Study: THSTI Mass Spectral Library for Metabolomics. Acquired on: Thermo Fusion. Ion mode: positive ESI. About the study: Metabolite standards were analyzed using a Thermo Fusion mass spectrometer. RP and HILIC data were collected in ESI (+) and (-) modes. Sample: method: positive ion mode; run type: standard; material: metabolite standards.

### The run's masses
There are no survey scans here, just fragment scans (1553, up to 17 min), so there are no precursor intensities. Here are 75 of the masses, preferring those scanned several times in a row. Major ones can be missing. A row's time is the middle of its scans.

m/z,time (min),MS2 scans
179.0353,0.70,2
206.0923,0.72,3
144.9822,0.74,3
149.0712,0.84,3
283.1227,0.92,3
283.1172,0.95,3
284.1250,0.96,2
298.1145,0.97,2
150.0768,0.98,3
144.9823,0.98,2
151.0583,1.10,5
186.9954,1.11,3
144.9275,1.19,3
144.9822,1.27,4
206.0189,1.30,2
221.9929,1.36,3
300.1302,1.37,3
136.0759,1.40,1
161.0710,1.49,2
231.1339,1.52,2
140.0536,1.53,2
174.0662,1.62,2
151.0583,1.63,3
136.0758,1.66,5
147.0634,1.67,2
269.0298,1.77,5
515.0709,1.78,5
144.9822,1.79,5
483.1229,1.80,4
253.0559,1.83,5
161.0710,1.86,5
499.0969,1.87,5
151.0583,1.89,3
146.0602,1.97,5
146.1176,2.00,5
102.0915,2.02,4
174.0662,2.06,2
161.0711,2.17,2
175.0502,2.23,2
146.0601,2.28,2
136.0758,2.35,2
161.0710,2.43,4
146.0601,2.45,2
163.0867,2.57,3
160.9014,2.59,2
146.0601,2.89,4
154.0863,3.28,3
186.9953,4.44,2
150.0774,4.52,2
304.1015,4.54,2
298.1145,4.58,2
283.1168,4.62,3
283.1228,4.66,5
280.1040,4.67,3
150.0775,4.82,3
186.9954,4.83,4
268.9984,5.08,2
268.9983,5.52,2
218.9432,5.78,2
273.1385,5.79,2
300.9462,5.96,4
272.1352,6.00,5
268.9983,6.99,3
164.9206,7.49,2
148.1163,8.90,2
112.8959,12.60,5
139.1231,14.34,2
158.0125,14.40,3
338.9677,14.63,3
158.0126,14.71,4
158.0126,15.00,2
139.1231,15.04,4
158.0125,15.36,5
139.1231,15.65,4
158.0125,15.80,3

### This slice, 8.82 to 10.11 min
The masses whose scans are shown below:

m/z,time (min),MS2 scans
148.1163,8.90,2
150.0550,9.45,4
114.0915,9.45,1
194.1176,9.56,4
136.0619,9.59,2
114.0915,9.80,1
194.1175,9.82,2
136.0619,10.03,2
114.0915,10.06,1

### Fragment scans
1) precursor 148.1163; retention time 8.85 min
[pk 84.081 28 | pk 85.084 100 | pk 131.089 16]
Losses from the precursor: NH3 to 131.089.

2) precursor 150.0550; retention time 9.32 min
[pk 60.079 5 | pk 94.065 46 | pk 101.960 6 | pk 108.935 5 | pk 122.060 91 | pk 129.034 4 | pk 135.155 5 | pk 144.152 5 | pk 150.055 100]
Ion C8H8NO2+, likely [M+H]+ of C8H7NO2; structure open. Estimated probability 0.88.
Ranked candidates for C8H7NO2 [M+H]+:
- 6,7-dihydro-1H-indole-2,3-dione, O=C1NC2=C(C=CCC2)C1=O, p=18%
- 4-Hydroxymandelonitrile, N#CC(O)c1ccc(O)cc1, p=8%
- something else, p=74%
Peak assignments:
- 150.055 C8H8NO2+ precursor
- 122.060 C7H8NO+ (loss of CO)
- 94.065 C6H8N+ (loss of C2O2)

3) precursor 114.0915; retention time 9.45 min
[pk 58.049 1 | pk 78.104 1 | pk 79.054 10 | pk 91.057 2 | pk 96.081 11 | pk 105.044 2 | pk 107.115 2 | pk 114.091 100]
Ion C6H12NO+, likely [M+H]+ of C6H11NO; structure open. Estimated probability 0.87.
Ranked candidates:
- 6-aminobicyclo[3.1.0]hexan-2-ol, NC1C2CCC(O)C12 as [M+H]+, p=11%
- Aminocaproic acid, NCCCCCC(=O)O as [M+H-H2O]+, p=6%
- 1-(aminomethyl)cyclopent-2-en-1-ol, NCC1(O)C=CCC1 as [M+H]+, p=4%
- something else, p=79%
Peak assignments:
- 114.091 C6H12NO+ precursor
- 96.081 C6H10N+ (loss of H2O)
- 79.054 C6H7+ (loss of H2O + NH3)

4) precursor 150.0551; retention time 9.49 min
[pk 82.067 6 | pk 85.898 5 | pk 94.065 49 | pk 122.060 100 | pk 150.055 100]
Ion C8H8NO2+, likely [M+H]+ of C8H7NO2; structure open. Estimated probability 0.93.
Ranked candidates for C8H7NO2 [M+H]+:
- 4-Hydroxymandelonitrile, N#CC(O)c1ccc(O)cc1, p=34%
- something else, p=66%
Peak assignments:
- 150.055 C8H8NO2+ precursor
- 122.060 C7H8NO+ (loss of CO)
- 94.065 C6H8N+ (loss of C2O2)

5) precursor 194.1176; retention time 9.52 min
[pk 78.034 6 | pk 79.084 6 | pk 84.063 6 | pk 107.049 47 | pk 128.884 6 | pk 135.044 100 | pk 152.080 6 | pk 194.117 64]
Composition C11H16NO2+; not identified further. Estimated probability 0.99.
Peak assignments:
- 194.117 C11H16NO2+ precursor
- 135.044 C8H7O2+ (loss of C3H9N)
- 107.049 C7H7O+ (loss of C4H9NO)
- 78.034 C5H4N+

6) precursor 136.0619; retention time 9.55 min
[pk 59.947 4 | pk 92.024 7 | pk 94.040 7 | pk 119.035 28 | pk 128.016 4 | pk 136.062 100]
Composition C5H6N5+; not identified further. Estimated probability 1.00. Likely class: Imidazopyrimidines.
Peak assignments:
- 136.062 C5H6N5+ precursor
- 119.035 C5H3N4+ (loss of NH3)
- 94.040 C4H4N3+ (loss of CH2N2)
- 92.024 C4H2N3+ (loss of CH4N2)

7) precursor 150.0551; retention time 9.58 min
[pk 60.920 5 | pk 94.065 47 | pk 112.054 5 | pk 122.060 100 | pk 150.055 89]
Ion C8H8NO2+, likely [M+H]+ of C8H7NO2; structure open. Estimated probability 0.96.
Ranked candidates for C8H7NO2 [M+H]+:
- 4-Hydroxymandelonitrile, N#CC(O)c1ccc(O)cc1, p=34%
- 6,7-dihydro-1H-indole-2,3-dione, O=C1NC2=C(C=CCC2)C1=O, p=5%
- something else, p=61%
Peak assignments:
- 150.055 C8H8NO2+ precursor
- 122.060 C7H8NO+ (loss of CO)
- 94.065 C6H8N+ (loss of C2O2)

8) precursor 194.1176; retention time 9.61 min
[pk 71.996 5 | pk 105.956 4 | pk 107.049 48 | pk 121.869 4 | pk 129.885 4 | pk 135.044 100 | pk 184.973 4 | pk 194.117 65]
Composition C11H16NO2+; not identified further. Estimated probability 0.99.
Peak assignments:
- 194.117 C11H16NO2+ precursor
- 135.044 C8H7O2+ (loss of C3H9N)
- 107.049 C7H7O+ (loss of C4H9NO)

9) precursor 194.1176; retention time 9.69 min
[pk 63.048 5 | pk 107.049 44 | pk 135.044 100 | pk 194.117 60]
Composition C11H16NO2+; not identified further. Estimated probability 0.99.
Peak assignments:
- 194.117 C11H16NO2+ precursor
- 135.044 C8H7O2+ (loss of C3H9N)
- 107.049 C7H7O+ (loss of C4H9NO)

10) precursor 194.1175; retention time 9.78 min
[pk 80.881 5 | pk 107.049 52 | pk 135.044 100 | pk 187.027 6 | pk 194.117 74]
Composition C11H16NO2+; not identified further. Estimated probability 0.99.
Peak assignments:
- 194.117 C11H16NO2+ precursor
- 135.044 C8H7O2+ (loss of C3H9N)
- 107.049 C7H7O+ (loss of C4H9NO)

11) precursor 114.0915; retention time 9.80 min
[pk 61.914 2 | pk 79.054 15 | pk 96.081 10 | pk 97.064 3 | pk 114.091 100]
Ion C6H12NO+, likely [M+H]+ of C6H11NO; structure open. Estimated probability 0.94.
Ranked candidates for C6H11NO [M+H]+:
- Caprolactam, OC1=NCCCCC1, p=49%
- Cyclohexanone oxime, ON=C1CCCCC1, p=20%
- (2-amino-1-bicyclo[1.1.1]pentanyl)methanol, NC1C2CC1(CO)C2, p=3%
- something else, p=28%
Peak assignments:
- 114.091 C6H12NO+ precursor
- 97.064 C6H9O+ (loss of NH3)
- 96.081 C6H10N+ (loss of H2O)
- 79.054 C6H7+ (loss of H2O + NH3)

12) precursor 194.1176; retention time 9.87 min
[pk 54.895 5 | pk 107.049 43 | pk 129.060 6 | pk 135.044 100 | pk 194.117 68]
Composition C11H16NO2+; not identified further. Estimated probability 1.00.
Peak assignments:
- 194.117 C11H16NO2+ precursor
- 135.044 C8H7O2+ (loss of C3H9N)
- 107.049 C7H7O+ (loss of C4H9NO)

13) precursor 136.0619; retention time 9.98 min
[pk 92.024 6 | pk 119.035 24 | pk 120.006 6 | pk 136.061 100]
Composition C5H6N5+; not identified further. Estimated probability 1.00.
Peak assignments:
- 136.061 C5H6N5+ precursor
- 119.035 C5H3N4+ (loss of NH3)
- 92.024 C4H2N3+ (loss of CH4N2)

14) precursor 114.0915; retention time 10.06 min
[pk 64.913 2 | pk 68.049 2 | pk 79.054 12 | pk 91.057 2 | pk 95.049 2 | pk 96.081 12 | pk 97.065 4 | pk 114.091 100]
Composition C6H12NO+; not identified further. Estimated probability 1.00.
Peak assignments:
- 114.091 C6H12NO+ precursor
- 97.065 C6H9O+ (loss of NH3)
- 96.081 C6H10N+ (loss of H2O)
- 79.054 C6H7+ (loss of H2O + NH3)
- 68.049 C4H6N+ (loss of C2H6O)

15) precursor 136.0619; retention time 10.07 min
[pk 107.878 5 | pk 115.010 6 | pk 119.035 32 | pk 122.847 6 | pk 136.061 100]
Composition C5H6N5+; not identified further. Estimated probability 1.00.
Peak assignments:
- 136.061 C5H6N5+ precursor
- 119.035 C5H3N4+ (loss of NH3)

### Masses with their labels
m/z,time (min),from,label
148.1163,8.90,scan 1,unassigned
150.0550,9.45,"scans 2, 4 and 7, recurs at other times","probably C8H7NO2 [M+H]+ (perhaps background, or a peak's tail)"
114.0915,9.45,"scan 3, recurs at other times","probably C6H11NO [M+H]+ (perhaps background, or a peak's tail)"
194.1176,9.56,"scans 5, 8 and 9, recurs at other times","C11H16NO2+ (perhaps background, or a peak's tail)"
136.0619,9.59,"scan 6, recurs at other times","C5H6N5+ (perhaps background, or a peak's tail)"
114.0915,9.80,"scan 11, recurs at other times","probably C6H11NO [M+H]+ (perhaps background, or a peak's tail)"
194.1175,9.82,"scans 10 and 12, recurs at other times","C11H16NO2+ (perhaps background, or a peak's tail)"
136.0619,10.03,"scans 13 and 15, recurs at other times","C5H6N5+ (perhaps background, or a peak's tail)"
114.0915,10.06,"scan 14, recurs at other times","C6H12NO+ (perhaps background, or a peak's tail)"